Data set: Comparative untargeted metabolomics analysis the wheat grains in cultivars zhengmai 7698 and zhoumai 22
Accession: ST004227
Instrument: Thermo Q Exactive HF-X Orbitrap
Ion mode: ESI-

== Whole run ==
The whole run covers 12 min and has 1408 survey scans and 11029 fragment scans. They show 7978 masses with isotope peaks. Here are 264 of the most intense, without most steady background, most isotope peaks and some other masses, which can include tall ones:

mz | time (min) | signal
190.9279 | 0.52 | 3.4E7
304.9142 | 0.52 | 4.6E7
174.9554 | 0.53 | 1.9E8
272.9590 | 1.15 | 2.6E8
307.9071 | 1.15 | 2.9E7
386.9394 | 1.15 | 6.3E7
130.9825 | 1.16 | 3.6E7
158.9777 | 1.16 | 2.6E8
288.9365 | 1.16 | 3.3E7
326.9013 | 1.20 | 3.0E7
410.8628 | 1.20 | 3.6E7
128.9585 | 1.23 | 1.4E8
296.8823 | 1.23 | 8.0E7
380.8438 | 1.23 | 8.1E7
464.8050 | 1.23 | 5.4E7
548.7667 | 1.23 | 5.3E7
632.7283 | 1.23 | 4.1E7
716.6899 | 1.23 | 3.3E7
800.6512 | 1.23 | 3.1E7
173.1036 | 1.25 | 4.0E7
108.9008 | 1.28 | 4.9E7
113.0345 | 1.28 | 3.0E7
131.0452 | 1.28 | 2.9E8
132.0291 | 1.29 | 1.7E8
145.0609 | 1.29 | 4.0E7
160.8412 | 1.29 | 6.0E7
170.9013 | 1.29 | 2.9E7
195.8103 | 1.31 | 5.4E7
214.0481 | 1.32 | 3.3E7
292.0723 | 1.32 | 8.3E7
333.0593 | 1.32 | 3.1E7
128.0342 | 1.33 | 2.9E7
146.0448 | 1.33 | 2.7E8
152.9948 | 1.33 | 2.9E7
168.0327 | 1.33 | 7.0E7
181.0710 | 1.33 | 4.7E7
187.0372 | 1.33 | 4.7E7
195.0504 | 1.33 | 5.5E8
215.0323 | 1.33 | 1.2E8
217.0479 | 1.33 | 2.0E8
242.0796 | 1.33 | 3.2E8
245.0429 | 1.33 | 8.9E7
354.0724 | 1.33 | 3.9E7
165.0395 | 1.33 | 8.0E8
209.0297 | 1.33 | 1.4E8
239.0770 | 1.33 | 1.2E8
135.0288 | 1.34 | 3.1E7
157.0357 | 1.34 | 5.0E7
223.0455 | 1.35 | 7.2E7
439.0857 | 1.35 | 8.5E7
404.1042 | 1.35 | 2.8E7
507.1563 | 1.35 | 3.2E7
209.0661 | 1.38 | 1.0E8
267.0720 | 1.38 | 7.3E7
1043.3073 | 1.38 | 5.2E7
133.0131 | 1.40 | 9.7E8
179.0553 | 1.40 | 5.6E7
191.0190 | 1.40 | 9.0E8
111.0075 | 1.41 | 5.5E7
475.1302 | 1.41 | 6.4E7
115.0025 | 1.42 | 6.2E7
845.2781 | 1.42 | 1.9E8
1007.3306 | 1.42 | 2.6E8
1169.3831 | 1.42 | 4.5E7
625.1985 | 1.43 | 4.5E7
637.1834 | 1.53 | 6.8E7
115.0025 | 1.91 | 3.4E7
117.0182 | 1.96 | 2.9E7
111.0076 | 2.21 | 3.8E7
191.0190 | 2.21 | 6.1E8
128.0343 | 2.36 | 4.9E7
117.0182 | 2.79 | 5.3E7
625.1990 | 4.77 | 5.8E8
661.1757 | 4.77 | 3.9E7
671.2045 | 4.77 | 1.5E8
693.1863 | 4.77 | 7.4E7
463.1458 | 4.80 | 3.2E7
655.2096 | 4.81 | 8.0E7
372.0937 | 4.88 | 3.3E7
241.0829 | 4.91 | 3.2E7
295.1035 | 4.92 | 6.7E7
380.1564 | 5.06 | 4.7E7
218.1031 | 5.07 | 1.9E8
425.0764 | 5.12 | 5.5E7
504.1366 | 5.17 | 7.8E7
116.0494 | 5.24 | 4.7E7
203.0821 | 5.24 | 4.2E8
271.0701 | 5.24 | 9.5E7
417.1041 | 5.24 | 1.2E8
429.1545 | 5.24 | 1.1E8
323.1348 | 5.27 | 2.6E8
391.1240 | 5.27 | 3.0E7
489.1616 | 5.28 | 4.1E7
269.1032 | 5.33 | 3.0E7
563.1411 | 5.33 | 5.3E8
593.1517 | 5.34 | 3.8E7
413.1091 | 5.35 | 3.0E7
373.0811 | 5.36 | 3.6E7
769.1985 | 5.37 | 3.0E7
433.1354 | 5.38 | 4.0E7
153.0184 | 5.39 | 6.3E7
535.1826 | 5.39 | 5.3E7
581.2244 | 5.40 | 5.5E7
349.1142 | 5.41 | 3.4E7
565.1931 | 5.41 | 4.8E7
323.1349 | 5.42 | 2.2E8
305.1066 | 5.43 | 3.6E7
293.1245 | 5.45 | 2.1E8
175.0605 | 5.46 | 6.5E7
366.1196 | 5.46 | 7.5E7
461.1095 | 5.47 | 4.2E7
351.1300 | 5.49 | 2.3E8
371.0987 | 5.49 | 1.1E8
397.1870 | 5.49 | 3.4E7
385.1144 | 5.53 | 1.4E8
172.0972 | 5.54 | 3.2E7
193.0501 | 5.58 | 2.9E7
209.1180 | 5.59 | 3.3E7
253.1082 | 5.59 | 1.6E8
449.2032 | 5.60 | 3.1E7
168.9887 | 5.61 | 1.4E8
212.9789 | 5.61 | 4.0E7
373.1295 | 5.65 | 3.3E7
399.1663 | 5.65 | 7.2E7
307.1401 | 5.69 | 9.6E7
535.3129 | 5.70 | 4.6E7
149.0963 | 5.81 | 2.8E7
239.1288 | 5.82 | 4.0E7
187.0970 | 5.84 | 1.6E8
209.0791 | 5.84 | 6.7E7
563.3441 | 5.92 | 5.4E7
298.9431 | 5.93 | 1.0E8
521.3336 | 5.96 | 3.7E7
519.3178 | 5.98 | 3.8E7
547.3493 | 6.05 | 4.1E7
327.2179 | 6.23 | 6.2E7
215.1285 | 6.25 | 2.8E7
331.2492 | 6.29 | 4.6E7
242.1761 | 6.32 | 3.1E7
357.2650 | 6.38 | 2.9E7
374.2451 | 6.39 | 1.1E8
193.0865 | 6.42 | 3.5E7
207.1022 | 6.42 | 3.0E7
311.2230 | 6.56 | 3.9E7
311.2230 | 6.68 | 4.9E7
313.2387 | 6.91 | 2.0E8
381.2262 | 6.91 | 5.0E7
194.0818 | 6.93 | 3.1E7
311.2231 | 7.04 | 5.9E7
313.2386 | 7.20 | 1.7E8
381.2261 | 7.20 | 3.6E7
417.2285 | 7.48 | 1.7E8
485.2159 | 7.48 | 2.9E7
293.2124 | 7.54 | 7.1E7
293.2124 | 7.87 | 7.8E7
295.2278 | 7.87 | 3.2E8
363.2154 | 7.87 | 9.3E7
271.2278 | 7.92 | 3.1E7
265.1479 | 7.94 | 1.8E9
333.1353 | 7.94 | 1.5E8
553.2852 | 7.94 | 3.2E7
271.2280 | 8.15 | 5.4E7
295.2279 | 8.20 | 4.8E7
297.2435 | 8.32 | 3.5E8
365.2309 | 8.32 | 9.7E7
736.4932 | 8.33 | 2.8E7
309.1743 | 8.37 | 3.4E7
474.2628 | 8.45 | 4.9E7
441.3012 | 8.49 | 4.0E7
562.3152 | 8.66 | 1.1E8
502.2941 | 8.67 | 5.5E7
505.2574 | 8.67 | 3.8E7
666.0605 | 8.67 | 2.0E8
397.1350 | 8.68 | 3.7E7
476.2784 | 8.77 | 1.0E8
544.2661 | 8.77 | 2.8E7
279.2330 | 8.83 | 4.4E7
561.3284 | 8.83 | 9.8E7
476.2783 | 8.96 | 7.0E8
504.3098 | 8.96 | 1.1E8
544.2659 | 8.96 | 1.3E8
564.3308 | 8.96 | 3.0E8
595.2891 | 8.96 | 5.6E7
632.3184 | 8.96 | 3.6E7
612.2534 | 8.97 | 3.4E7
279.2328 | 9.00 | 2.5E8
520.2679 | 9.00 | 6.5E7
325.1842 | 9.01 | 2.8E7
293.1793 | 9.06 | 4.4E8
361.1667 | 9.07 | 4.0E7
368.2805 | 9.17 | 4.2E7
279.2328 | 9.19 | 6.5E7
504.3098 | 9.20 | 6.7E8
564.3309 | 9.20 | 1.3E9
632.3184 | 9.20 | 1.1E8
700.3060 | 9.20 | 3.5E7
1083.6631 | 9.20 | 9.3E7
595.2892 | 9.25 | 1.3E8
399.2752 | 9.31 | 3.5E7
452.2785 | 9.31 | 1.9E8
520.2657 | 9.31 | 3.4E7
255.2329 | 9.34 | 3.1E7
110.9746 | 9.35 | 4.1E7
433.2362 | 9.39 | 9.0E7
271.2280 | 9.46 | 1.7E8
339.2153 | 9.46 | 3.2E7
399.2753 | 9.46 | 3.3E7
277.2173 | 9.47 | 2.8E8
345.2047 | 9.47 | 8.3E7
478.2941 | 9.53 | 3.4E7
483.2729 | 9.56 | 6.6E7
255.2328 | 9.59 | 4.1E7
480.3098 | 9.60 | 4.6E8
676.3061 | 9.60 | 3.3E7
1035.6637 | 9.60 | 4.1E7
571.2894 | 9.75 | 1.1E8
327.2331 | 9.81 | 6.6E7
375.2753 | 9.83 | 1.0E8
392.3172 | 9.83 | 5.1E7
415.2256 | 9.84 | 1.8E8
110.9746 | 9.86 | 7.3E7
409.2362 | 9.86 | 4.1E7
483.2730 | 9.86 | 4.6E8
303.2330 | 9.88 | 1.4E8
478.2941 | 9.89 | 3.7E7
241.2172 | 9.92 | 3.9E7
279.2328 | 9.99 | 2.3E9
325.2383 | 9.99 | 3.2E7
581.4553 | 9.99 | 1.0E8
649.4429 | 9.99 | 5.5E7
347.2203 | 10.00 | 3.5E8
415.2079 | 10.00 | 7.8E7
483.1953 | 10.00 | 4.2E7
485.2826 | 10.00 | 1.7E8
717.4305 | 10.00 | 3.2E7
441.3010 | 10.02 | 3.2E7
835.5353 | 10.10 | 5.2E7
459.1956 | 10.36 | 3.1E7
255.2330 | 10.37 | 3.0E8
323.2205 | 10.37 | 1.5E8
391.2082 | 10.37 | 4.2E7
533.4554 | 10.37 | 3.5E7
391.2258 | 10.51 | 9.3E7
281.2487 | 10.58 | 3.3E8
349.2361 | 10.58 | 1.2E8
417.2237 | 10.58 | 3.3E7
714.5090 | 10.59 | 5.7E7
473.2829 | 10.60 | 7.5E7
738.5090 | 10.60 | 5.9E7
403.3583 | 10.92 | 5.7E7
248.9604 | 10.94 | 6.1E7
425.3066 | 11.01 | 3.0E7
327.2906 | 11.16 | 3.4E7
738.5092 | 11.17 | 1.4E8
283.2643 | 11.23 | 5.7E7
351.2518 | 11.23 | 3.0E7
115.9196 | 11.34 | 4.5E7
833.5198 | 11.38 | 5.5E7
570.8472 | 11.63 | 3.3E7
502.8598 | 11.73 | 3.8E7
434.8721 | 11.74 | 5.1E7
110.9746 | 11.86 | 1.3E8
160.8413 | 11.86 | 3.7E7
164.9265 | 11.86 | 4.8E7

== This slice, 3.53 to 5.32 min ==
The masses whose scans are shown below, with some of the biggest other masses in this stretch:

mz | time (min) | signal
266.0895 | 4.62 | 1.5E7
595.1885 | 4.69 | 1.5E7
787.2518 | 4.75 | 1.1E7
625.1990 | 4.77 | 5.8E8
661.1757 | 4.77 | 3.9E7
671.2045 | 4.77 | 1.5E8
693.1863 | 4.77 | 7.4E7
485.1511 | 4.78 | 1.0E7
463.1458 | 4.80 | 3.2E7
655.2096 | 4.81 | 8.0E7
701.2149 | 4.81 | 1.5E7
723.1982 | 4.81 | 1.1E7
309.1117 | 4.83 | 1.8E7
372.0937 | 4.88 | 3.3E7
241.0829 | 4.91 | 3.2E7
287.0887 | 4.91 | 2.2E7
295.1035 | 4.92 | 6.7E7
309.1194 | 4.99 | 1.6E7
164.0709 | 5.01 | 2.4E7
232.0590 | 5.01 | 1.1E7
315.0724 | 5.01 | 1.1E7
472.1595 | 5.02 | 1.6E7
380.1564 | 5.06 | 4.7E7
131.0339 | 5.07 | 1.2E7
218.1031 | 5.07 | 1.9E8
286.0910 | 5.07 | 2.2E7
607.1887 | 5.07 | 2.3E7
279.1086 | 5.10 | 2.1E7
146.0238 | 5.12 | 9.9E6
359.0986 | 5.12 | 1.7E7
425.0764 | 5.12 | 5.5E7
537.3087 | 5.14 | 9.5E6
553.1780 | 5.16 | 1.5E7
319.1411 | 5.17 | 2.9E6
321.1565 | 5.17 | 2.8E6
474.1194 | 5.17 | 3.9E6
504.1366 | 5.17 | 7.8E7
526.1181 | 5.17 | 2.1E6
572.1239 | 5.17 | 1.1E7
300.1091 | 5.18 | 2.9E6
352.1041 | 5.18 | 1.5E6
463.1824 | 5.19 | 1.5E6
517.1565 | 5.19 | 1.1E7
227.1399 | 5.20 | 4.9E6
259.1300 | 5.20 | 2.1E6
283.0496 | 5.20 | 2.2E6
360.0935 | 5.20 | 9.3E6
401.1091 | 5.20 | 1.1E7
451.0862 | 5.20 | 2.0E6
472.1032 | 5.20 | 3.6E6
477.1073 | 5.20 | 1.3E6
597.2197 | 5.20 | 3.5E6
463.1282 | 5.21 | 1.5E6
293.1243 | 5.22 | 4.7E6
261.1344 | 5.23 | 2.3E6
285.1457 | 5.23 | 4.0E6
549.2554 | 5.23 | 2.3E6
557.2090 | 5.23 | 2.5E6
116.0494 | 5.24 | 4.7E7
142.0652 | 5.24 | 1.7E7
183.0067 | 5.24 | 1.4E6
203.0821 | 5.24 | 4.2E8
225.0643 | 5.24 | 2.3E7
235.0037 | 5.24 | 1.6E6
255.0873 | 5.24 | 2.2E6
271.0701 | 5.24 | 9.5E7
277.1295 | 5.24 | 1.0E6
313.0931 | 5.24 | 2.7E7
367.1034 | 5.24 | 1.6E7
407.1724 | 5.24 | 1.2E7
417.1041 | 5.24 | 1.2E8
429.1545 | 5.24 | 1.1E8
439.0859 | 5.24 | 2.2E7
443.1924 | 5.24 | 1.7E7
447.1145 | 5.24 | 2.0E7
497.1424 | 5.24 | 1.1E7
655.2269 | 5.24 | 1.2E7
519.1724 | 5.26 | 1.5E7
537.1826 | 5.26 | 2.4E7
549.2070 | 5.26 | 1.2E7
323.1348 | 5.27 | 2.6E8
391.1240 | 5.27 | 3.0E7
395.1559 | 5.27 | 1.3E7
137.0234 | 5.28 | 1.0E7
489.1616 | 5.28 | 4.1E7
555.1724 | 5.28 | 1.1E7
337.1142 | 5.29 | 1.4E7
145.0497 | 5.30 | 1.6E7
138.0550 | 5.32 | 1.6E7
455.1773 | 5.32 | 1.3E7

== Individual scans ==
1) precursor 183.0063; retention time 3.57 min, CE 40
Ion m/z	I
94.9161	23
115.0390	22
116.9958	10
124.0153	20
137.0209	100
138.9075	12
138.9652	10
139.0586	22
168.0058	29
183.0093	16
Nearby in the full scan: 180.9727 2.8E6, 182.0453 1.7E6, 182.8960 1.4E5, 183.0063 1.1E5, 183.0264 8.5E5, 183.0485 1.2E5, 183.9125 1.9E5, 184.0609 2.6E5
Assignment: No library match. No formula scored well. The spectrum may be mixed.

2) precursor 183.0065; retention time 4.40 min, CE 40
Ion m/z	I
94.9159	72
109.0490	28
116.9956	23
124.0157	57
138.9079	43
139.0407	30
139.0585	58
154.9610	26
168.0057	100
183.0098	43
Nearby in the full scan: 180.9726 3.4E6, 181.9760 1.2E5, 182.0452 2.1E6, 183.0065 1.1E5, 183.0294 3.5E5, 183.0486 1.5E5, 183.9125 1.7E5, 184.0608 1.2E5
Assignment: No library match. No formula scored well. The spectrum may be mixed.

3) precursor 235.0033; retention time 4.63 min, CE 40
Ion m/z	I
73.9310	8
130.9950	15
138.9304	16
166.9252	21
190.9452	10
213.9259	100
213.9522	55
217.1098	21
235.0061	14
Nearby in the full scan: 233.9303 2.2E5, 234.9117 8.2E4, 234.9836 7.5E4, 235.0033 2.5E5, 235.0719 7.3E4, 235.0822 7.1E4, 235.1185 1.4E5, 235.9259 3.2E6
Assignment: Reads as inorganic or metal-containing ion. (p = 0.65) The spectrum may be mixed.

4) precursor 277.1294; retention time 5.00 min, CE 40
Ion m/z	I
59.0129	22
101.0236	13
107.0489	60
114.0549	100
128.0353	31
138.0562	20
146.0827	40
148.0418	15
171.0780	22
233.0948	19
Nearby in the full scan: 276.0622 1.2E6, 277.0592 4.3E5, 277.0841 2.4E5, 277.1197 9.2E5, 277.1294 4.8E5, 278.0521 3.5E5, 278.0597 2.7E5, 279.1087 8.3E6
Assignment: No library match. No formula scored well. The spectrum may be mixed.

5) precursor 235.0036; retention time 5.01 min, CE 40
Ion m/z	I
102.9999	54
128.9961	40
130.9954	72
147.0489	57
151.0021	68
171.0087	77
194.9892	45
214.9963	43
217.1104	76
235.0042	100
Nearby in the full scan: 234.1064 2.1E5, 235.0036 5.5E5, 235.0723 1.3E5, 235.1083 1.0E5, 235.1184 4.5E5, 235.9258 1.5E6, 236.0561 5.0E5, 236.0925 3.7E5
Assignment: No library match. No formula scored well. Losses from the precursor: HF to 214.9963. The spectrum may be mixed.

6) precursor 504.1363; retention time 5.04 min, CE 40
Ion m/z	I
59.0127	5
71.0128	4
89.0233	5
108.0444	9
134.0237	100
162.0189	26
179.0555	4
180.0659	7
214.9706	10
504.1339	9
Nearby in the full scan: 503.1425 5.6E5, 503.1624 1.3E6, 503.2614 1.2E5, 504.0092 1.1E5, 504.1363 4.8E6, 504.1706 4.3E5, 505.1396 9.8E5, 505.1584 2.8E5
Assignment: [M-H]- of C20H27NO14: DIBOA + O-Hex-Hex, O=C1C(OC2OC(CO)C(OC3OC(CO)C(O)C(O)C3O)C(O)C2O)Oc2ccccc2N1O, or an isomer much like it. (p = 0.97). Class: Benzoxazines.
Candidates for C20H27NO14 [M-H]-, with the chance of each: 0.13 DIBOA + O-Hex-Hex, O=C1C(OC2OC(CO)C(OC3OC(CO)C(O)C(O)C3O)C(O)C2O)Oc2ccccc2N1O; 0.06 O=C1C(OC2OC(CO)C(O)C(OC3OC(CO)C(O)C(O)C3O)C2O)Oc2ccccc2N1O (in silico); 0.81 not listed
Peaks: m/z 504.1339 C20H26NO14- precursor; m/z 180.0659 C9H10NO3-; m/z 179.0555 C6H11O6-; m/z 134.0237 C7H4NO2-; m/z 108.0444 C6H6NO-; m/z 89.0233 C3H5O3-; m/z 59.0127 C2H3O2-

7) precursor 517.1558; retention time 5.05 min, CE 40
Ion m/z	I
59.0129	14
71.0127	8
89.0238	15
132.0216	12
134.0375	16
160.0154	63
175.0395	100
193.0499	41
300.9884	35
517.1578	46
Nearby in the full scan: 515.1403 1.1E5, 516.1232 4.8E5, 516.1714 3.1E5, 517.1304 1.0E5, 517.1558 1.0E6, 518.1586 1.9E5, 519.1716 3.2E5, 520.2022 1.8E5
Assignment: Composition C22H29O14-; not identified further. (p = 1.00). Class: Cinnamic acids and derivatives.
Peaks: m/z 517.1578 C22H29O14- precursor; m/z 193.0499 C10H9O4-; m/z 175.0395 C10H7O3-; m/z 89.0238 C3H5O3-; m/z 71.0127 C3H3O2-; m/z 59.0129 C2H3O2-

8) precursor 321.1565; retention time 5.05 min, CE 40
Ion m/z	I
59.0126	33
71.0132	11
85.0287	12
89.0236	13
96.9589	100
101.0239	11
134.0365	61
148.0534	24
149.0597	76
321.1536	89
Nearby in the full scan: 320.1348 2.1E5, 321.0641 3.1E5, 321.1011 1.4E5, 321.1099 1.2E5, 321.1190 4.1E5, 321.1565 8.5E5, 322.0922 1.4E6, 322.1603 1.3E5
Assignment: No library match. No formula scored well. The spectrum may be mixed.

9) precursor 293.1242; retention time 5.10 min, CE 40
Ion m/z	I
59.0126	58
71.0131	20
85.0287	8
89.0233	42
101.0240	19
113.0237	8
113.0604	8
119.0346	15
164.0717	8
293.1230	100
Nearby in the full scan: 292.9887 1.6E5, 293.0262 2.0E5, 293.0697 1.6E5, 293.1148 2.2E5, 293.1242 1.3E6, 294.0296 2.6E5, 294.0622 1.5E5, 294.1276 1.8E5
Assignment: Composition C12H21O8-; not identified further. (p = 1.00).
Peaks: m/z 293.1230 C12H21O8- precursor; m/z 119.0346 C4H7O4-; m/z 113.0604 C6H9O2-; m/z 113.0237 C5H5O3-; m/z 101.0240 C4H5O3-; m/z 89.0233 C3H5O3-; m/z 85.0287 C4H5O2-; m/z 71.0131 C3H3O2-; m/z 59.0126 C2H3O2-

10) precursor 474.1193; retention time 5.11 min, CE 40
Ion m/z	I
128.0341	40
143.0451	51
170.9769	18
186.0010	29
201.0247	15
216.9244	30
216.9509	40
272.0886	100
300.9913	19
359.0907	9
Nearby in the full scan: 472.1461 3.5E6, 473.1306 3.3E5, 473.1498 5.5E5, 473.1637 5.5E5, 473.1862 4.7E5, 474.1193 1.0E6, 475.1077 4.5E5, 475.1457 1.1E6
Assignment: Tentative composition C18H24N3O10S-. (p = 0.64).
Candidates for C18H25N3O10S [M-H]-, with the chance of each: 0.14 NC(CCC(=O)NC(CSc1cc(CCOO)cc(O)c1O)C(=O)NCC(=O)O)C(=O)O (in silico); 0.86 not listed
Peaks: m/z 272.0886 C12H16O7-•; m/z 143.0451 C5H7N2O3-; m/z 128.0341 C5H6NO3-

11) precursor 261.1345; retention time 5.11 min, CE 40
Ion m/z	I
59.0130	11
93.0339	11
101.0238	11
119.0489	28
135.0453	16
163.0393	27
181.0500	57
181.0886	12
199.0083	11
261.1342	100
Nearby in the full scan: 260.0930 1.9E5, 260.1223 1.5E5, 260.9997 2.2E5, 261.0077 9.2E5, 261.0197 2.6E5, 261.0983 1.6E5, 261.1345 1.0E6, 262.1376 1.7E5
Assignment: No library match. No formula scored well. The spectrum may be mixed.

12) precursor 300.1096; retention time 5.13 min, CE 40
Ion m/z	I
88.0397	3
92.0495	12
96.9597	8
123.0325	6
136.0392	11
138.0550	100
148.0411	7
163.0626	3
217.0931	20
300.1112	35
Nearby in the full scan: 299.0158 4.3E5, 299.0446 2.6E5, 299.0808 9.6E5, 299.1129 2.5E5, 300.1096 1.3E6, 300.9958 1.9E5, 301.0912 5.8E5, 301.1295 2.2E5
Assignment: Likely formula C13H19NO7 ([M-H]-, ion C13H18NO7-). A better scan would help confirm this. (p = 0.86).
Candidates for C13H19NO7 [M-H]-, with the chance of each: 0.26 CCC1=C(C)C(=O)N(C2OC(CO)C(O)C(O)C2O)C1=O; 0.74 not listed
Peaks: m/z 138.0550 C7H8NO2-; m/z 136.0392 C7H6NO2-; m/z 92.0495 C6H6N-

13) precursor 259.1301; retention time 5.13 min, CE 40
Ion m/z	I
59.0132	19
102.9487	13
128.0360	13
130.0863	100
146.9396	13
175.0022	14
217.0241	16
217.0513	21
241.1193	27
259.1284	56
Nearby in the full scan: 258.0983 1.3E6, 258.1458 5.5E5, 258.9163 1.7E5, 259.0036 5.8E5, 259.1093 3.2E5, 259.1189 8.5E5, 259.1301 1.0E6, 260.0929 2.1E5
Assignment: Likely formula C11H20N2O5 ([M-H]-, ion C11H19N2O5-). The spectrum may be mixed.

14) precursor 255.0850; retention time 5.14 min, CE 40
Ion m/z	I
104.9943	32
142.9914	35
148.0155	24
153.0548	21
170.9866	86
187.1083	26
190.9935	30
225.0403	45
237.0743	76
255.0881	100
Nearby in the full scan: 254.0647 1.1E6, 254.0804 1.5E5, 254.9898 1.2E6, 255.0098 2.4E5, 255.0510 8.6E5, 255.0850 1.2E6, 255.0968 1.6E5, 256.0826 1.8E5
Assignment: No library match. No formula scored well. The spectrum may be mixed.

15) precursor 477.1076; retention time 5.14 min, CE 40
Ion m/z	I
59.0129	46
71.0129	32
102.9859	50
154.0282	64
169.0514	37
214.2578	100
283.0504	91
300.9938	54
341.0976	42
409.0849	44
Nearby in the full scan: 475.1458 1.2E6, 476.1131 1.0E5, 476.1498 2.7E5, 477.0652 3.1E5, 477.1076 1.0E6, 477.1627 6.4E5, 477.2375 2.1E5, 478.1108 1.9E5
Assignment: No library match. No formula scored well. The spectrum may be mixed.

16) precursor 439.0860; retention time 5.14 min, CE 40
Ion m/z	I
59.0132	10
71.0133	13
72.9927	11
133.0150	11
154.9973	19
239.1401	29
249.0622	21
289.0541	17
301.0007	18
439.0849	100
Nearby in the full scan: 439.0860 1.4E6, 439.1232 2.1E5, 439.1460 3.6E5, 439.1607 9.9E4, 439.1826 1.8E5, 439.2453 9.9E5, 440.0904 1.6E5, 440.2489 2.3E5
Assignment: Composition C17H20NaO12-; not identified further. This ion alone may not settle the call. (p = 0.98).
Peaks: m/z 439.0849 C17H20NaO12- precursor; m/z 289.0541 C11H13O9-; m/z 72.9927 C2HO3-; m/z 71.0133 C3H3O2-; m/z 59.0132 C2H3O2-

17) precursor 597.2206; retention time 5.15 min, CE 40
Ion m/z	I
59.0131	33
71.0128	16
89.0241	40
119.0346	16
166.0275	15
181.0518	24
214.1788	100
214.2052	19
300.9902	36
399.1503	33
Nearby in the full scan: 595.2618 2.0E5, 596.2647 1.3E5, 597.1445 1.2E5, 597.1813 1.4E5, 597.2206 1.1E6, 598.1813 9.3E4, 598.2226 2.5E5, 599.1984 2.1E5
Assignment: Composition C28H37O14-; not identified further. A better scan would help confirm this.

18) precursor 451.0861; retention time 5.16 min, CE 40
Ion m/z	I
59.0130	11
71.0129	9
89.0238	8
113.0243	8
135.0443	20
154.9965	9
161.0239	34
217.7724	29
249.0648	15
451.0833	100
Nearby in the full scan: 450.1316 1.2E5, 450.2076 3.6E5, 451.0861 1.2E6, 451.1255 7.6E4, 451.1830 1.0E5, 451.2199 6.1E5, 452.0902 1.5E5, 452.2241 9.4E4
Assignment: Likely formula C18H22O12 ([M+Na-2H]-, ion C18H20NaO12-). (p = 0.93). Class: Organooxygen compounds. This ion alone may not settle the call.
Peaks: m/z 451.0833 C18H20NaO12- precursor; m/z 161.0239 C9H5O3-; m/z 135.0443 C8H7O2-; m/z 113.0243 C5H5O3-; m/z 89.0238 C3H5O3-; m/z 71.0129 C3H3O2-; m/z 59.0130 C2H3O2-

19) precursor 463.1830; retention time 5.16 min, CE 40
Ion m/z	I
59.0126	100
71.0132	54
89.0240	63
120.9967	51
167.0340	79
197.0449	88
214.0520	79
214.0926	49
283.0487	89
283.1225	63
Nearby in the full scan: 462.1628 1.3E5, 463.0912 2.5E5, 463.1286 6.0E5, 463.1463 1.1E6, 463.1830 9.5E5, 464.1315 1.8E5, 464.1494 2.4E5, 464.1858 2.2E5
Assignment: Tentative composition C20H31O12-. (p = 0.84) The spectrum may be mixed.
Peaks: m/z 197.0449 C9H9O5-; m/z 167.0340 C8H7O4-; m/z 89.0240 C3H5O3-; m/z 71.0132 C3H3O2-; m/z 59.0126 C2H3O2-

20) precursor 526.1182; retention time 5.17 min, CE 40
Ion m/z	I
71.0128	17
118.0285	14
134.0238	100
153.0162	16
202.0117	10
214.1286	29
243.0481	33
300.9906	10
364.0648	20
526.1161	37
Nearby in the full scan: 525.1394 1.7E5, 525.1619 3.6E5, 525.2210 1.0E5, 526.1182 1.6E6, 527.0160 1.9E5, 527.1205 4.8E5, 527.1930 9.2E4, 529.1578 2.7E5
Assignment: Elutes with scan 6, and the two masses fit one molecule, C20H27NO14, as [M-H]- there and [M+Na-2H]- here. [M+Na-2H]- of C20H27NO14; probably DIBOA + O-Hex-Hex, O=C1C(OC2OC(CO)C(OC3OC(CO)C(O)C(O)C3O)C(O)C2O)Oc2ccccc2N1O or a near isomer. (p = 0.88). Class: Benzoxazines. This ion alone may not settle the call.
Peaks: m/z 526.1161 C20H25NNaO14- precursor; m/z 364.0648 C16H14NO9-; m/z 300.9906 C6H7NO13-•; m/z 202.0117 C8H5NNaO4-; m/z 153.0162 C5H6NaO4-; m/z 134.0238 C7H4NO2-; m/z 118.0285 C7H4NO-; m/z 71.0128 C3H3O2-

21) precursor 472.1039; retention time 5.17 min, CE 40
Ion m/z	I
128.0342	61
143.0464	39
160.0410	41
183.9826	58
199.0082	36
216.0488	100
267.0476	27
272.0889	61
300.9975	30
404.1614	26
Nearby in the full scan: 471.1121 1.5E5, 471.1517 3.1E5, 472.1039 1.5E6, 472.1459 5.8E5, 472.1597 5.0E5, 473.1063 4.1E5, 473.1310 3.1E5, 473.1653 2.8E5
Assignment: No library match. No formula scored well.

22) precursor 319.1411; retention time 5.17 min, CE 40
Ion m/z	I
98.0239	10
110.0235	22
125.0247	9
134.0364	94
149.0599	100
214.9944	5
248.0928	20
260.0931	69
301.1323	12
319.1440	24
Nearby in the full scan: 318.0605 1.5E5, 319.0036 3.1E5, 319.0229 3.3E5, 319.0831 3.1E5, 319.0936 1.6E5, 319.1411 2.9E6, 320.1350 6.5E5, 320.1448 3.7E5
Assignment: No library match. No formula scored well.

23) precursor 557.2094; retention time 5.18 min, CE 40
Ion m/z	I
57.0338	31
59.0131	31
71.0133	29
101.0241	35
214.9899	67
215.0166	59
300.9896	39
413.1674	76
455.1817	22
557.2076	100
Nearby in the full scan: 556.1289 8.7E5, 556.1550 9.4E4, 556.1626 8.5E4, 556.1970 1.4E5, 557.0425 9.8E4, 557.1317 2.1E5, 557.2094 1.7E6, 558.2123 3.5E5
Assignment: Composition C22H37O16-; not identified further. A better scan would help confirm this.

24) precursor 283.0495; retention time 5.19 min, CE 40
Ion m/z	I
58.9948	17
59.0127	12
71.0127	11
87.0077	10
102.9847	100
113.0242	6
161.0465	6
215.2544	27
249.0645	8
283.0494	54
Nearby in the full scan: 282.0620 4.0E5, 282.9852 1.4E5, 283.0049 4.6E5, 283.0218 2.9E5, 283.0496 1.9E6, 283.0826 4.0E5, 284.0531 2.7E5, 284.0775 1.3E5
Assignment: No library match. Candidate ion formulas, none certain: C9H15O8S-, score 0.16. Losses from the precursor: C6H12O6 to 102.9847.

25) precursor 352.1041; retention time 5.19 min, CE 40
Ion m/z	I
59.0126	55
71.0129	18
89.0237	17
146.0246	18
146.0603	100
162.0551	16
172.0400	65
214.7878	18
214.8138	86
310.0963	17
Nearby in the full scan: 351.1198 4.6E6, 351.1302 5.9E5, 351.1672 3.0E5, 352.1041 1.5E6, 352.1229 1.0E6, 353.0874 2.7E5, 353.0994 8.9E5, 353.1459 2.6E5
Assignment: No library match. No formula scored well. Losses from the precursor: C6H12O6 to 172.0400.

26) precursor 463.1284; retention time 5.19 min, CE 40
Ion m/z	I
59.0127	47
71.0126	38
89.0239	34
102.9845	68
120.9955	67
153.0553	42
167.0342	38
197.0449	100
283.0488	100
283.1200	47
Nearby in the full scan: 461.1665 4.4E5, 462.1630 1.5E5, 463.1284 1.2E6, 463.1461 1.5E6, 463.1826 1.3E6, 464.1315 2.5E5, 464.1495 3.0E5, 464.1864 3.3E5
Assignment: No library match. No formula scored well. The spectrum may be mixed.

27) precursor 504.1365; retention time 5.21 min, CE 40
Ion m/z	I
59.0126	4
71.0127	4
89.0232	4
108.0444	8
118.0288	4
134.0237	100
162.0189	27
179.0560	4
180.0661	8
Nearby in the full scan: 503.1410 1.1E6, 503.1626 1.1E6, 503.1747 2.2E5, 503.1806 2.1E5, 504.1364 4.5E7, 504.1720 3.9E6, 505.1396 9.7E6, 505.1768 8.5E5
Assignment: [M-H]- of C20H27NO14: DIBOA + O-Hex-Hex, O=C1C(OC2OC(CO)C(OC3OC(CO)C(O)C(O)C3O)C(O)C2O)Oc2ccccc2N1O, or an isomer much like it. (p = 0.97). Class: Benzoxazines.
Candidates for C20H27NO14 [M-H]-, with the chance of each: 0.13 DIBOA + O-Hex-Hex, O=C1C(OC2OC(CO)C(OC3OC(CO)C(O)C(O)C3O)C(O)C2O)Oc2ccccc2N1O; 0.06 O=C1C(OC2OC(CO)C(O)C(OC3OC(CO)C(O)C(O)C3O)C2O)Oc2ccccc2N1O (in silico); 0.81 not listed
Peaks: m/z 180.0661 C9H10NO3-; m/z 134.0237 C7H4NO2-; m/z 108.0444 C6H6NO-; m/z 89.0232 C3H5O3-; m/z 71.0127 C3H3O2-; m/z 59.0126 C2H3O2-

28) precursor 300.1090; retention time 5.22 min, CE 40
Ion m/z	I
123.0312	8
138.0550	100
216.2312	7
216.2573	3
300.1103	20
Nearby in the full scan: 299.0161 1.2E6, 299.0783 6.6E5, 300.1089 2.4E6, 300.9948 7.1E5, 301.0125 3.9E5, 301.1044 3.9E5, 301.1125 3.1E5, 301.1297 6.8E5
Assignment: Likely formula C13H19NO7 ([M-H]-, ion C13H18NO7-). (p = 0.97).
Candidates for C13H19NO7 [M-H]-, with the chance of each: 0.33 CCC1=C(C)C(=O)N(C2OC(CO)C(O)C(O)C2O)C1=O; 0.67 not listed
Peaks: m/z 300.1103 C13H18NO7- precursor; m/z 138.0550 C7H8NO2-

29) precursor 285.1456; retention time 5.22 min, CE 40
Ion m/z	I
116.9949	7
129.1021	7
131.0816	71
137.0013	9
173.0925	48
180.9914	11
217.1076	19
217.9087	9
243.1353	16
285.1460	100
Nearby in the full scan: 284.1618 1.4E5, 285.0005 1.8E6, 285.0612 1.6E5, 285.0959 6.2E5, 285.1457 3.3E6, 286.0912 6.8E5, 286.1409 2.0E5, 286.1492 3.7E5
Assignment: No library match. Candidate ion formulas, none certain: C13H21N2O5-, score 0.81. Assuming C13H21N2O5-: fragment formulas: 217.1076 C10H17O5-, 173.0925 C7H13N2O3-, 131.0816 C5H11N2O2-, 129.1021 C6H13N2O-.

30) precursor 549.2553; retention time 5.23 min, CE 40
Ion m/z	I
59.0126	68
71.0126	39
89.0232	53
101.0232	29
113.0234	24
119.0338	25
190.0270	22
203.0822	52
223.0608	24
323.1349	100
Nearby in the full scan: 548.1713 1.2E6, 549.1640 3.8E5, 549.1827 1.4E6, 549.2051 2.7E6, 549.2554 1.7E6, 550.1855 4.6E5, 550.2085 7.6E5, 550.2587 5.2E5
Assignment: Tentative composition C25H41O13-. (p = 0.79) The spectrum may be mixed.
Peaks: m/z 119.0338 C4H7O4-; m/z 113.0234 C5H5O3-; m/z 101.0232 C4H5O3-; m/z 89.0232 C3H5O3-; m/z 71.0126 C3H3O2-; m/z 59.0126 C2H3O2-

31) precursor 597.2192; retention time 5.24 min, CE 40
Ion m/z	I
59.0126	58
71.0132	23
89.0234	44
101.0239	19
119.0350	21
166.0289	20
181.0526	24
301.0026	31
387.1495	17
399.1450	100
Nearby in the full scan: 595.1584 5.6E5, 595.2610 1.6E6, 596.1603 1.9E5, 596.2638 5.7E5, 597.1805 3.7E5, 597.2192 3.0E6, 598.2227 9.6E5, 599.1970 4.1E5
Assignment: Likely formula C27H36O12 ([M+HCOO]-, ion C28H37O14-). This ion alone may not settle the call. (p = 0.75).
Peaks: m/z 119.0350 C4H7O4-; m/z 101.0239 C4H5O3-; m/z 89.0234 C3H5O3-; m/z 71.0132 C3H3O2-; m/z 59.0126 C2H3O2-

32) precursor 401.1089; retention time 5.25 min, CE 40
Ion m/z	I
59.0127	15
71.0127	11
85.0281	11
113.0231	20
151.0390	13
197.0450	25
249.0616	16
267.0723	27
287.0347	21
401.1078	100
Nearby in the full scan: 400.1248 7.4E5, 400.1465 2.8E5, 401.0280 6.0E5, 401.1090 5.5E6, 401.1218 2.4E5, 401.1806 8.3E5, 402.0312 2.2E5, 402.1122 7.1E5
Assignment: Composition C17H21O11-; not identified further. (p = 0.97). Class: Organooxygen compounds.
Peaks: m/z 401.1078 C17H21O11- precursor; m/z 197.0450 C9H9O5-; m/z 151.0390 C8H7O3-; m/z 113.0231 C5H5O3-; m/z 85.0281 C4H5O2-; m/z 71.0127 C3H3O2-; m/z 59.0127 C2H3O2-

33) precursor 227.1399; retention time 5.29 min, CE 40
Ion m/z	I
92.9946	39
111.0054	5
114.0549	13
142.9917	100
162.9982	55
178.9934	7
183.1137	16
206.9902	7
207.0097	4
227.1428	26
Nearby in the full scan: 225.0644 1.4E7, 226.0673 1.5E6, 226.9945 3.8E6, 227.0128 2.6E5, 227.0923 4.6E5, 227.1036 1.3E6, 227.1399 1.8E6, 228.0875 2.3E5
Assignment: Tentative composition C11H19N2O3-. This spectrum alone may not be enough to confirm it. Some main peaks are unassigned, so the spectrum may be mixed. The spectrum may be mixed.

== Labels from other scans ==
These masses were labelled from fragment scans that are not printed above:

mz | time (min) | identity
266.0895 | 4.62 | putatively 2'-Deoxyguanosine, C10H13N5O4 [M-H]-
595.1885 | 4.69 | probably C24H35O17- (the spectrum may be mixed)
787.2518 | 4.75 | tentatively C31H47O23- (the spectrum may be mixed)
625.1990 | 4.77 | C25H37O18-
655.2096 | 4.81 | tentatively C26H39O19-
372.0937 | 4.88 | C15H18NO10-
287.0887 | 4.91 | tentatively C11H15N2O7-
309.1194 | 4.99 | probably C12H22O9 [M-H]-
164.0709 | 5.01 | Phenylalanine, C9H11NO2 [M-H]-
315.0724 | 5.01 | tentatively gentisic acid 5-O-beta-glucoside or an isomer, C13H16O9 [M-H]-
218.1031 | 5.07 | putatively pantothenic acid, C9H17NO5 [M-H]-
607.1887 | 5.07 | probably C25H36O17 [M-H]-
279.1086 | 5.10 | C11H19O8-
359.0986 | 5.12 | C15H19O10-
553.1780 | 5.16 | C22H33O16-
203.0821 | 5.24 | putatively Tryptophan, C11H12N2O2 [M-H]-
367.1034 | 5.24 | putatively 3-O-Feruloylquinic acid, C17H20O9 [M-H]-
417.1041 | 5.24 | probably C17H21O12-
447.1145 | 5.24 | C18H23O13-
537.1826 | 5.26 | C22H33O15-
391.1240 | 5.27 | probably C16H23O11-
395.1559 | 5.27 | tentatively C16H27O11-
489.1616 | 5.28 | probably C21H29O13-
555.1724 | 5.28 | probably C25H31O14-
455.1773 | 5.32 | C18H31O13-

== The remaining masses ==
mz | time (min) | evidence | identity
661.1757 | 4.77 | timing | probably [M+Cl]- of the molecule that gives 625.1990 (C25H38O18)
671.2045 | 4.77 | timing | probably [M+HCOO]- of the molecule that gives 625.1990 (C25H38O18)
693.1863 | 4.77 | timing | probably [M-H+HCOONa]- of the molecule that gives 625.1990 (C25H38O18)
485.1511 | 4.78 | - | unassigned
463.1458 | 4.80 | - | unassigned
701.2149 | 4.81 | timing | probably [M+HCOO]- of the molecule that gives 655.2096 (tentatively C26H40O19)
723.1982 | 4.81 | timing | probably [M-H+HCOONa]- of the molecule that gives 655.2096 (tentatively C26H40O19)
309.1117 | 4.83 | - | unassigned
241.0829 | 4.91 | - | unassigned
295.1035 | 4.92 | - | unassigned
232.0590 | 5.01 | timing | probably [M-H+HCOONa]- of the molecule that gives 164.0709 (Phenylalanine)
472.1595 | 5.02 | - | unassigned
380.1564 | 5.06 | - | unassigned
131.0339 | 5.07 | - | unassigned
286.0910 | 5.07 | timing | probably [M-H+HCOONa]- of the molecule that gives 218.1031 (putatively pantothenic acid)
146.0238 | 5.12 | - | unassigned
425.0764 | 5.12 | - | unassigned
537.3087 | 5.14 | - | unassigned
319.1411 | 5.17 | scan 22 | unassigned
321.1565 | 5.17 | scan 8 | unassigned
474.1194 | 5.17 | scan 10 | tentatively C18H24N3O10S-
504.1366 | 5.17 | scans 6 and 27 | DIBOA + O-Hex-Hex or an isomer, C20H27NO14 [M-H]-
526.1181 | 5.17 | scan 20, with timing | probably [M+Na-2H]- of the molecule that gives 504.1366 (DIBOA + O-Hex-Hex or an isomer)
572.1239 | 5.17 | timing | probably [M-H+HCOONa]- of the molecule that gives 504.1366 (DIBOA + O-Hex-Hex or an isomer)
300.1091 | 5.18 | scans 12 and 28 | probably C13H19NO7 [M-H]-
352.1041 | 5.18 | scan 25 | unassigned
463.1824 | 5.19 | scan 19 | tentatively C20H31O12- (the spectrum may be mixed)
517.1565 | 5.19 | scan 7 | C22H29O14-
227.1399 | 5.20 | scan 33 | tentatively C11H19N2O3- (the spectrum may be mixed)
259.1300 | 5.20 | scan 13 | probably C11H20N2O5 [M-H]- (the spectrum may be mixed)
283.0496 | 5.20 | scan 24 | unassigned
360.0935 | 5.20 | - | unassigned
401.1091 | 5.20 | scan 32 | C17H21O11-
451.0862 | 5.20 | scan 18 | probably C18H22O12 [M+Na-2H]-
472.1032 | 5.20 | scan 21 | unassigned
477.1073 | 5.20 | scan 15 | unassigned
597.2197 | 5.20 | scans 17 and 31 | probably C27H36O12 [M+HCOO]-
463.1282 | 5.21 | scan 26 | unassigned
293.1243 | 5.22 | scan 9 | C12H21O8-
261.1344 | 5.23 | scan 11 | unassigned
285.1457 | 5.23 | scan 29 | unassigned
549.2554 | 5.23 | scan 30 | tentatively C25H41O13- (the spectrum may be mixed)
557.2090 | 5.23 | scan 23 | probably C22H37O16-
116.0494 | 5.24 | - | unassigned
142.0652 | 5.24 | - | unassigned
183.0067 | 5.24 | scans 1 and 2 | unassigned
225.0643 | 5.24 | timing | probably [M+Na-2H]- of the molecule that gives 203.0821 (putatively Tryptophan)
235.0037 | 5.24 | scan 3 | probably an inorganic or metal-containing ion
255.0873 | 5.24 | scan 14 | unassigned
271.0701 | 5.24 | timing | probably [M-H+HCOONa]- of the molecule that gives 203.0821 (putatively Tryptophan)
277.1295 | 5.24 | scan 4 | unassigned
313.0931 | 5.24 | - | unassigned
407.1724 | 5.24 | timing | probably [2M-H]- of the molecule that gives 203.0821 (putatively Tryptophan)
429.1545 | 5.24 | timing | probably [2M+Na-2H]- of the molecule that gives 203.0821 (putatively Tryptophan)
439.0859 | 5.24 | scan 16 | probably C17H20NaO12-
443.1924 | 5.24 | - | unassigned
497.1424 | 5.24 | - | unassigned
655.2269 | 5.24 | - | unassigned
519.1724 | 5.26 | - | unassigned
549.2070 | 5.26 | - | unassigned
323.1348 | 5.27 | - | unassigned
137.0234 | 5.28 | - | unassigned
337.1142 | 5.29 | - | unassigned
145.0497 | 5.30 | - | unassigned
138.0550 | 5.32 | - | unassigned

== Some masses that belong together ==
- At 4.77 min, 4 masses probably come from one molecule, C25H38O18: 625.1990 [M-H]-, 671.2045 [M+HCOO]-, 661.1757 [M+Cl]- and 693.1863 [M-H+HCOONa]-.
- At 4.81 min, 3 masses probably come from one molecule, C26H40O19: 655.2096 [M-H]-, 701.2149 [M+HCOO]- and 723.1982 [M-H+HCOONa]-.
- At 5.01 min, 2 masses probably come from one molecule, Phenylalanine (C9H11NO2): 164.0709 [M-H]- and 232.0590 [M-H+HCOONa]-.
- At 5.07 min, 2 masses probably come from one molecule, putatively pantothenic acid (C9H17NO5): 218.1031 [M-H]- and 286.0910 [M-H+HCOONa]-.
- At 5.17 min, 3 masses probably come from one molecule, DIBOA + O-Hex-Hex or an isomer (C20H27NO14): 504.1366 [M-H]-, 526.1181 [M+Na-2H]- and 572.1239 [M-H+HCOONa]-.
- At 5.24 min, 5 masses probably come from one molecule, putatively Tryptophan (C11H12N2O2): 203.0821 [M-H]-, 225.0643 [M+Na-2H]-, 271.0701 [M-H+HCOONa]-, 407.1724 [2M-H]- and 429.1545 [2M+Na-2H]-.